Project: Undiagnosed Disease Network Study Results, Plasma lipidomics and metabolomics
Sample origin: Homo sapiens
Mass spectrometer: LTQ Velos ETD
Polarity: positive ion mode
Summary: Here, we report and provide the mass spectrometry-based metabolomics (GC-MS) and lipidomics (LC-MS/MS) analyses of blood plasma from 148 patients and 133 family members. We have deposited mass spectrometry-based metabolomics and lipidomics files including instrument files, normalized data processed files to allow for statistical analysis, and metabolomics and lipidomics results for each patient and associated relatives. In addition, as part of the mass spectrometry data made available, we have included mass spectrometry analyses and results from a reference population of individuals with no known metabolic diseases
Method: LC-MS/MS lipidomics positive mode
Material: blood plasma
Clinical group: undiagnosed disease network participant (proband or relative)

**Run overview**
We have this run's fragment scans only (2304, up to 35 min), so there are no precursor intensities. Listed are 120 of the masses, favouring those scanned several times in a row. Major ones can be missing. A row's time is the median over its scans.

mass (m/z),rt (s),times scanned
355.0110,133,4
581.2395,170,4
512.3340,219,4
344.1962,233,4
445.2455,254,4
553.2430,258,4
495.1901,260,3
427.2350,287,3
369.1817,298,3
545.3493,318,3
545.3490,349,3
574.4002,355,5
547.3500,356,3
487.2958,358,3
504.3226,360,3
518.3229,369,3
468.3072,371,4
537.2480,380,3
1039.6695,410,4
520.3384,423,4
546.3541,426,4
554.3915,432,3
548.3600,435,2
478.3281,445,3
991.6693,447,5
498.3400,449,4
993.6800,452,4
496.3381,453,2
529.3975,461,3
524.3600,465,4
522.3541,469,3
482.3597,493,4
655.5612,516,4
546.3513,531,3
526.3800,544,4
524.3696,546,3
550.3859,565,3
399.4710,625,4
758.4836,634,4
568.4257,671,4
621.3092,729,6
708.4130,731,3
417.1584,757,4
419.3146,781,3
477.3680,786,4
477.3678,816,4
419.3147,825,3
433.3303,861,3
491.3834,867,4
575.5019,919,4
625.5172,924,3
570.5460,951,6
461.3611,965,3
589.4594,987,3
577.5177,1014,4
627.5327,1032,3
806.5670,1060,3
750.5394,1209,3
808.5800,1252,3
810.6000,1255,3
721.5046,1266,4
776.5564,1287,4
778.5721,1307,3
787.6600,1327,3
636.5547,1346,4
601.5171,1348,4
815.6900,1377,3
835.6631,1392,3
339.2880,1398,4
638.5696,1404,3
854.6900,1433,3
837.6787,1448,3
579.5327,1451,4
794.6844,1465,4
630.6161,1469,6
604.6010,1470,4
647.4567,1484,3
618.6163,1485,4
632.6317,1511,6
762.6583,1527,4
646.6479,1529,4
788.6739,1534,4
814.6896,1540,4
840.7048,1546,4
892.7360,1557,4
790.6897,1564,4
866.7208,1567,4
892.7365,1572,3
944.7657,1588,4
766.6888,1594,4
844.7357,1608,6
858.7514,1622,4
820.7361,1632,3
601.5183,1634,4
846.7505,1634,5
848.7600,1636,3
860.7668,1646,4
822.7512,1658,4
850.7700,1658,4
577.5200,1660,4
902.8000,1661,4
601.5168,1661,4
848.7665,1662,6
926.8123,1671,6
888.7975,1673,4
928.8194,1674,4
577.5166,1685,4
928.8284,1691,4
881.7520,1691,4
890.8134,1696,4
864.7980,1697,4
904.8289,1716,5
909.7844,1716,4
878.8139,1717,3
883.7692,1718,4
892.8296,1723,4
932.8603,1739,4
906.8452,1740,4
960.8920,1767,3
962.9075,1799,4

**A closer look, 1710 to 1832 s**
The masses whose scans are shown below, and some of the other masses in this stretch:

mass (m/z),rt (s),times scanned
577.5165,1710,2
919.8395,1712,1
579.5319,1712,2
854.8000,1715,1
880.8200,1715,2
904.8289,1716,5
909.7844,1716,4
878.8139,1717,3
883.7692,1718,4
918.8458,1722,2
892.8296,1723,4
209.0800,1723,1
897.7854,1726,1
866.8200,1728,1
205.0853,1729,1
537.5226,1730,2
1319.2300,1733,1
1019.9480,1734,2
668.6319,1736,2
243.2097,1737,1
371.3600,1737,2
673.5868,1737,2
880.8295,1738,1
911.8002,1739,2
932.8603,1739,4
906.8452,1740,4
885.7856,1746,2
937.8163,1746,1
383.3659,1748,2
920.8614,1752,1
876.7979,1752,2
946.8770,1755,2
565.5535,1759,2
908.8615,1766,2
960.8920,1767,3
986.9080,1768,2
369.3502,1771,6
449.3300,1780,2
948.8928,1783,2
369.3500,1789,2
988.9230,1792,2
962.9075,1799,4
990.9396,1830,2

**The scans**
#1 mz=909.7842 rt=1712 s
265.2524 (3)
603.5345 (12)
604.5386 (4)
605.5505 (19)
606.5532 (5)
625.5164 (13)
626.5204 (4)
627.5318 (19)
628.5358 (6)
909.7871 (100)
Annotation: Ion C57H106NaO6+, likely [M+Na]+ of C57H106O6; structure open. Class: Glycerolipids.
Assigned peaks:
265.2524: C18H33O+
603.5345: C39H71O4+
605.5505: C39H73O4+
625.5164: C39H70NaO4+
909.7871: C57H106NaO6+ precursor

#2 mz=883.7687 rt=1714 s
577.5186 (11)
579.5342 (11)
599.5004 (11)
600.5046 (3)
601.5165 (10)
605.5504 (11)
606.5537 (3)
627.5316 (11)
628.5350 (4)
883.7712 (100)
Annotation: Ion C55H104NaO6+, likely [M+Na]+ of C55H104O6; structure open. Class: Glycerolipids.
Assigned peaks:
577.5186: C37H69O4+
579.5342: C37H71O4+
599.5004: C37H68NaO4+
605.5504: C39H73O4+
627.5316: C39H72NaO4+
883.7712: C55H104NaO6+ precursor

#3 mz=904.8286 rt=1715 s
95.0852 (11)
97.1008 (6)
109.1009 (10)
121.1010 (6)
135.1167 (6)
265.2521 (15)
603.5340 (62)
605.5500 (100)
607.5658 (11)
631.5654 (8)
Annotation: Comes out with scan 1, and together they fit one molecule, C57H106O6, as [M+Na]+ there and [M+NH4]+ here. Lipid: TG 54:2 (C57H106O6, [M+NH4]+).
Assigned peaks:
95.0852: C7H11+
97.1008: C7H13+
109.1009: C8H13+
121.1010: C9H13+
135.1167: C10H15+
265.2521: C18H33O+
603.5340: C39H71O4+
605.5500: C39H73O4+
607.5658: C39H75O4+
631.5654: C41H75O4+

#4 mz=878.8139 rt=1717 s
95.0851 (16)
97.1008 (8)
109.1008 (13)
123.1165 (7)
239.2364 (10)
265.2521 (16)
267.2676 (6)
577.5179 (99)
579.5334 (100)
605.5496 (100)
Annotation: Comes out with scan 2, and together they fit one molecule, C55H104O6, as [M+Na]+ there and [M+NH4]+ here. Lipid: TG 52:1 (C55H104O6, [M+NH4]+). Sum composition; the individual chains are not resolved.
Assigned peaks:
95.0851: C7H11+
97.1008: C7H13+
109.1008: C8H13+
123.1165: C9H15+
239.2364: C16H31O+
265.2521: C18H33O+
267.2676: C18H35O+
577.5179: C37H69O4+
579.5334: C37H71O4+
605.5496: C39H73O4+

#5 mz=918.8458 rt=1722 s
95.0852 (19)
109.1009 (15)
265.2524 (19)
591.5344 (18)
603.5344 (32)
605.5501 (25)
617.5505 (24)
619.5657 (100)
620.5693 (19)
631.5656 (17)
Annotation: Level 3: TG 55:2 | C58H108O6 | [M+NH4]+. Only the total of carbons and double bonds is known.
Assigned peaks:
95.0852: C7H11+
109.1009: C8H13+
265.2524: C18H33O+
591.5344: C38H71O4+
603.5344: C39H71O4+
605.5501: C39H73O4+
617.5505: C40H73O4+
619.5657: C40H75O4+
631.5656: C41H75O4+

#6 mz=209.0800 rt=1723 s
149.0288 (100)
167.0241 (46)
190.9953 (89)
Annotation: Best ion formula, uncertain: C11H13O4+. Some main peaks are unassigned, so the spectrum may be mixed.

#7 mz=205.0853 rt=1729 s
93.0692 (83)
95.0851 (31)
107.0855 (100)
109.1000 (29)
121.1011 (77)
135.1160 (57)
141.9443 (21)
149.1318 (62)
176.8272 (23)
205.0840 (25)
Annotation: The ion is C12H13O3+.
Assigned peaks:
93.0692: C7H9+
107.0855: C8H11+
121.1011: C9H13+
205.0840: C12H13O3+ precursor

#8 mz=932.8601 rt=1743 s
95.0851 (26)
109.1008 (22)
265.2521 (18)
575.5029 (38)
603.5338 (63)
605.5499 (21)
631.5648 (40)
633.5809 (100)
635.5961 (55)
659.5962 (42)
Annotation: [M+NH4]+ of TG 56:2, C59H110O6 (rule-based lipid annotation).
Assigned peaks:
95.0851: C7H11+
109.1008: C8H13+
265.2521: C18H33O+
575.5029: C37H67O4+
603.5338: C39H71O4+
605.5499: C39H73O4+
631.5648: C41H75O4+
633.5809: C41H77O4+
635.5961: C41H79O4+
659.5962: C43H79O4+

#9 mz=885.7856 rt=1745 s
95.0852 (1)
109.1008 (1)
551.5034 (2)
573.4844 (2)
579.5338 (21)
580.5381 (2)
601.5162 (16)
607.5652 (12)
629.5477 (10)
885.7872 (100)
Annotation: Ion C55H106NaO6+, likely [M+Na]+ of C55H106O6; structure open. Class: Glycerolipids.
Assigned peaks:
95.0852: C7H11+
109.1008: C8H13+
551.5034: C35H67O4+
573.4844: C35H66NaO4+
601.5162: C37H70NaO4+
629.5477: C39H74NaO4+
885.7872: C55H106NaO6+ precursor

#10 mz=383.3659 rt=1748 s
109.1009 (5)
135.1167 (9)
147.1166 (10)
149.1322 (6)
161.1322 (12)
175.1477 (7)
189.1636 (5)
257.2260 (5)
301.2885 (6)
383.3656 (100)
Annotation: The ion is C28H47+. Class: Steroids and steroid derivatives.
Assigned peaks:
109.1009: C8H13+
135.1167: C10H15+
147.1166: C11H15+
149.1322: C11H17+
161.1322: C12H17+
175.1477: C13H19+
189.1636: C14H21+
257.2260: C19H29+
301.2885: C22H37+
383.3656: C28H47+ precursor

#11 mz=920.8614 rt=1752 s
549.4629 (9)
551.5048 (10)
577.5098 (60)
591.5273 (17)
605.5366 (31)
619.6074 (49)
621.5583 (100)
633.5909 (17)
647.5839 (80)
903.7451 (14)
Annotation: The ion is C58H114NO6+.

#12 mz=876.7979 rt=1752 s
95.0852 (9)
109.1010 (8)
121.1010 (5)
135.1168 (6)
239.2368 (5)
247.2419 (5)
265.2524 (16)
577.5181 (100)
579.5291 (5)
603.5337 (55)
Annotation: [M+NH4]+ of TG 52:2, C55H102O6 (rule-based lipid annotation).
Assigned peaks:
95.0852: C7H11+
109.1010: C8H13+
121.1010: C9H13+
135.1168: C10H15+
239.2368: C16H31O+
247.2419: C18H31+
265.2524: C18H33O+
577.5181: C37H69O4+
603.5337: C39H71O4+

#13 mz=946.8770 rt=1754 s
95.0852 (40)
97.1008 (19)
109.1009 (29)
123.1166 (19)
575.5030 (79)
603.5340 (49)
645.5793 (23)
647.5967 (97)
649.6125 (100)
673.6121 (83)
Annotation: [M+NH4]+ of TG 57:2, C60H112O6 (rule-based lipid annotation).
Assigned peaks:
95.0852: C7H11+
97.1008: C7H13+
109.1009: C8H13+
123.1166: C9H15+
575.5030: C37H67O4+
603.5340: C39H71O4+
645.5793: C42H77O4+
647.5967: C42H79O4+
649.6125: C42H81O4+
673.6121: C44H81O4+

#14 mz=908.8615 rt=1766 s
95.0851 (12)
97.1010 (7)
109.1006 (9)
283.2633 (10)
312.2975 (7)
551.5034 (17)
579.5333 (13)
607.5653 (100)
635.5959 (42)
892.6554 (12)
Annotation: Level 3: TG 54:0 | C57H110O6 | [M+NH4]+.
Assigned peaks:
95.0851: C7H11+
97.1010: C7H13+
109.1006: C8H13+
283.2633: C18H35O2+
551.5034: C35H67O4+
579.5333: C37H71O4+
607.5653: C39H75O4+
635.5959: C41H79O4+

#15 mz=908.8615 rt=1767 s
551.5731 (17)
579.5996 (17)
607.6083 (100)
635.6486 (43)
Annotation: The ion is C57H114NO6+.

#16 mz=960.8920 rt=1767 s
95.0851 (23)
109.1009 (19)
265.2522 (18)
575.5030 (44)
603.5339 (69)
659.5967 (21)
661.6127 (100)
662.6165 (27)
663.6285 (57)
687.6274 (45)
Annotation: Lipid: TG 58:2 (C61H114O6, [M+NH4]+). Only the total of carbons and double bonds is known.
Assigned peaks:
95.0851: C7H11+
109.1009: C8H13+
265.2522: C18H33O+
575.5030: C37H67O4+
603.5339: C39H71O4+
659.5967: C43H79O4+
661.6127: C43H81O4+
663.6285: C43H83O4+
687.6274: C45H83O4+

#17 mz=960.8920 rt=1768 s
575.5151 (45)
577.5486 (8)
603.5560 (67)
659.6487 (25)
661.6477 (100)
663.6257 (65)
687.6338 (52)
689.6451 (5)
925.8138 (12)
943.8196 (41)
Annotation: The ion is C61H118NO6+. Class: Glycerolipids.
Assigned peaks:
603.5560: C36H75O6+
661.6477: C44H85O3+
663.6257: C43H83O4+
689.6451: C45H85O4+

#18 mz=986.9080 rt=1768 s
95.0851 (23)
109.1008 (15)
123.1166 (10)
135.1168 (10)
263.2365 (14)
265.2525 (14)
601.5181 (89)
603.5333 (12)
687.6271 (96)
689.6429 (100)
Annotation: Level 3: TG 60:3 | C63H116O6 | [M+NH4]+.
Assigned peaks:
95.0851: C7H11+
109.1008: C8H13+
123.1166: C9H15+
135.1168: C10H15+
263.2365: C18H31O+
265.2525: C18H33O+
601.5181: C39H69O4+
603.5333: C39H71O4+
687.6271: C45H83O4+
689.6429: C45H85O4+

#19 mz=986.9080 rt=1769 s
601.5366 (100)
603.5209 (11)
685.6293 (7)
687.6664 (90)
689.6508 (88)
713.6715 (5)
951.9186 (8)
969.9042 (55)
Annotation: Best ion formula, uncertain: C63H120NO6+.
Assigned peaks:
601.5366: C36H73O6+
603.5209: C38H69NO4+•
687.6664: C46H87O3+
969.9042: C63H119NO5+•

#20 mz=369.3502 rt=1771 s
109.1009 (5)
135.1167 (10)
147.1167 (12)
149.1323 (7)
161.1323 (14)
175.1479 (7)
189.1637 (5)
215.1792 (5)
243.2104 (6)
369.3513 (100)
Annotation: The ion is C27H45+. Class: Steroids and steroid derivatives.
Assigned peaks:
109.1009: C8H13+
135.1167: C10H15+
147.1167: C11H15+
149.1323: C11H17+
161.1323: C12H17+
175.1479: C13H19+
189.1637: C14H21+
215.1792: C16H23+
243.2104: C18H27+
369.3513: C27H45+ precursor

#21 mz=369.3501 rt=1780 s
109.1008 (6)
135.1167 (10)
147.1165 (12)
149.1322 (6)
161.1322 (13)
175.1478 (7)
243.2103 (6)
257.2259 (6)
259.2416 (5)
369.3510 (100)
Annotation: The ion is C27H45+. Class: Steroids and steroid derivatives.
Assigned peaks:
109.1008: C8H13+
135.1167: C10H15+
147.1165: C11H15+
149.1322: C11H17+
161.1322: C12H17+
175.1478: C13H19+
243.2103: C18H27+
257.2259: C19H29+
259.2416: C19H31+
369.3510: C27H45+ precursor

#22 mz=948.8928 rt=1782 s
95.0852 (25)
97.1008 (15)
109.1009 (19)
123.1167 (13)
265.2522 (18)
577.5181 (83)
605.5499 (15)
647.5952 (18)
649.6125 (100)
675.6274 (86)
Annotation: Lipid: TG 57:1 (C60H114O6, [M+NH4]+).
Assigned peaks:
95.0852: C7H11+
97.1008: C7H13+
109.1009: C8H13+
123.1167: C9H15+
265.2522: C18H33O+
577.5181: C37H69O4+
605.5499: C39H73O4+
647.5952: C42H79O4+
649.6125: C42H81O4+
675.6274: C44H83O4+

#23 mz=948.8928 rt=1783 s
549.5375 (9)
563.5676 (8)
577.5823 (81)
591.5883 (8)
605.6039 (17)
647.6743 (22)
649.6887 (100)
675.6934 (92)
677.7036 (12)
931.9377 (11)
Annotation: The ion is C60H118NO6+. This scan alone may not settle the call.

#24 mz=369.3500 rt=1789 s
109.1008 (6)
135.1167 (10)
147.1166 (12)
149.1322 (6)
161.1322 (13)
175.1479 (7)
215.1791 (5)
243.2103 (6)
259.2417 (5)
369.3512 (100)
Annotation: The ion is C27H45+. Class: Steroids and steroid derivatives.
Assigned peaks:
109.1008: C8H13+
135.1167: C10H15+
147.1166: C11H15+
149.1322: C11H17+
161.1322: C12H17+
175.1479: C13H19+
215.1791: C16H23+
243.2103: C18H27+
259.2417: C19H31+
369.3512: C27H45+ precursor

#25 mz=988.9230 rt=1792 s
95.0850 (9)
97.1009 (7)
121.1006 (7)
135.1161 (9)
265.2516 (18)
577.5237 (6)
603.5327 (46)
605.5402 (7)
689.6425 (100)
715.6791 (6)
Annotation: triacylglycerol; TG 60:2; C63H118O6; [M+NH4]+.
Assigned peaks:
95.0850: C7H11+
97.1009: C7H13+
121.1006: C9H13+
135.1161: C10H15+
265.2516: C18H33O+
603.5327: C39H71O4+
689.6425: C45H85O4+
715.6791: C44H91O6+

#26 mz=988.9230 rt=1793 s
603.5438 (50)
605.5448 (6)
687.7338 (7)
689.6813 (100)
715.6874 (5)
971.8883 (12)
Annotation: The ion is C63H122NO6+. Class: Glycerolipids.
Assigned peaks:
687.7338: C48H95O+
689.6813: C46H89O3+

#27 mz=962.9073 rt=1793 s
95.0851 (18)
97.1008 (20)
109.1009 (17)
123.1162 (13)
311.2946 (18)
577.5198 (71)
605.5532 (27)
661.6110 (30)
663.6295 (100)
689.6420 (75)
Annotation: triacylglycerol; TG 58:1; C61H116O6; [M+NH4]+.
Assigned peaks:
95.0851: C7H11+
97.1008: C7H13+
109.1009: C8H13+
123.1162: C9H15+
311.2946: C20H39O2+
577.5198: C37H69O4+
661.6110: C43H81O4+
663.6295: C43H83O4+
689.6420: C45H85O4+

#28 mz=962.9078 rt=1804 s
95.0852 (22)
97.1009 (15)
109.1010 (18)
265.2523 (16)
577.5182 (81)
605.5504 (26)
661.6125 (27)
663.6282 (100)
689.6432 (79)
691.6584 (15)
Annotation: Lipid: TG 58:1 (C61H116O6, [M+NH4]+).
Assigned peaks:
95.0852: C7H11+
97.1009: C7H13+
109.1010: C8H13+
265.2523: C18H33O+
577.5182: C37H69O4+
605.5504: C39H73O4+
661.6125: C43H81O4+
663.6282: C43H83O4+
689.6432: C45H85O4+
691.6584: C45H87O4+

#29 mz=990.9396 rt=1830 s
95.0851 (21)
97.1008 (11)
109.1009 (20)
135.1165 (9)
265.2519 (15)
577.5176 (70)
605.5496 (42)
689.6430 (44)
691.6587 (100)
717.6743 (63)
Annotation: triacylglycerol; TG 60:1; C63H120O6; [M+NH4]+.
Assigned peaks:
95.0851: C7H11+
97.1008: C7H13+
109.1009: C8H13+
135.1165: C10H15+
265.2519: C18H33O+
577.5176: C37H69O4+
605.5496: C39H73O4+
689.6430: C45H85O4+
691.6587: C45H87O4+
717.6743: C47H89O4+

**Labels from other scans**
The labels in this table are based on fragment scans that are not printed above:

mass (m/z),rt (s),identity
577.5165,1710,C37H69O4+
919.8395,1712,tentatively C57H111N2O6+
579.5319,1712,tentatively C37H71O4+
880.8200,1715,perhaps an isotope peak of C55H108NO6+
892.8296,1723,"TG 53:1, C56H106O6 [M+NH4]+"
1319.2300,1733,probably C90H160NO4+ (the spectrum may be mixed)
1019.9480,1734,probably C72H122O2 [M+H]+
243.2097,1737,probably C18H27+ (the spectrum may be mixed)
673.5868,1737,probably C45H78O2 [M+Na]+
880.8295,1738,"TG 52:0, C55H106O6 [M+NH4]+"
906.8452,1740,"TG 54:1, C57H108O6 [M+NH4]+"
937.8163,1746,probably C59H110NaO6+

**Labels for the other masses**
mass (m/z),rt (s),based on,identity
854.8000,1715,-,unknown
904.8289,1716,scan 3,"TG 54:2, C57H106O6 [M+NH4]+"
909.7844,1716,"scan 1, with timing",probably [M+Na]+ of the molecule that gives 904.8289 (TG 54:2)
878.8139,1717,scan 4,"TG 52:1, C55H104O6 [M+NH4]+"
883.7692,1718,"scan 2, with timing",probably [M+Na]+ of the molecule that gives 878.8139 (TG 52:1)
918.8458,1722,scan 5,"TG 55:2, C58H108O6 [M+NH4]+"
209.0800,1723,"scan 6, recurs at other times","tentatively C11H13O4+ (the spectrum may be mixed) (perhaps background, or a peak's tail)"
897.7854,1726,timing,probably [M+Na]+ of the molecule that gives 892.8296 (TG 53:1)
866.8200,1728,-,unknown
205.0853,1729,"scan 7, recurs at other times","C12H13O3+ (perhaps background, or a peak's tail)"
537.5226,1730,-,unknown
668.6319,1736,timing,probably [M+NH4]+ of the molecule that gives 673.5868 (C45H78O2)
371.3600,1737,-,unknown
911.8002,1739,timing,probably [M+Na]+ of the molecule that gives 906.8452 (TG 54:1)
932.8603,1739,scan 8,"TG 56:2, C59H110O6 [M+NH4]+"
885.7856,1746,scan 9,probably C55H106O6 [M+Na]+
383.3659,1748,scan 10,C28H47+
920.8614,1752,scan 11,probably C58H114NO6+
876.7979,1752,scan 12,"TG 52:2, C55H102O6 [M+NH4]+"
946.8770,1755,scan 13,"TG 57:2, C60H112O6 [M+NH4]+"
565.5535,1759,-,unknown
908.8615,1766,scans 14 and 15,"TG 54:0, C57H110O6 [M+NH4]+"
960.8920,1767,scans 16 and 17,"TG 58:2, C61H114O6 [M+NH4]+"
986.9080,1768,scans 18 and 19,"TG 60:3, C63H116O6 [M+NH4]+"
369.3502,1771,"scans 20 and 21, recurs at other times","C27H45+ (perhaps background, or a peak's tail)"
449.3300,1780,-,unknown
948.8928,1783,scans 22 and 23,"TG 57:1, C60H114O6 [M+NH4]+"
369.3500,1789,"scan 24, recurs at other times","C27H45+ (perhaps background, or a peak's tail)"
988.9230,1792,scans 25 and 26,"TG 60:2, C63H118O6 [M+NH4]+"
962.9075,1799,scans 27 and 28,"TG 58:1, C61H116O6 [M+NH4]+"
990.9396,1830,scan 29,"TG 60:1, C63H120O6 [M+NH4]+"

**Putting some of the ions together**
- At 1716 s, 2 masses probably come from one molecule, TG 54:2 (C57H106O6): 904.8289 [M+NH4]+ and 909.7844 [M+Na]+.
- At 1717 s, 2 masses probably come from one molecule, TG 52:1 (C55H104O6): 878.8139 [M+NH4]+ and 883.7692 [M+Na]+.
- At 1723 s, 2 masses probably come from one molecule, TG 53:1 (C56H106O6): 892.8296 [M+NH4]+ and 897.7854 [M+Na]+.
- At 1737 s, 2 masses probably come from one molecule, C45H78O2: 673.5868 [M+Na]+ and 668.6319 [M+NH4]+.
- At 1740 s, 2 masses probably come from one molecule, TG 54:1 (C57H108O6): 906.8452 [M+NH4]+ and 911.8002 [M+Na]+.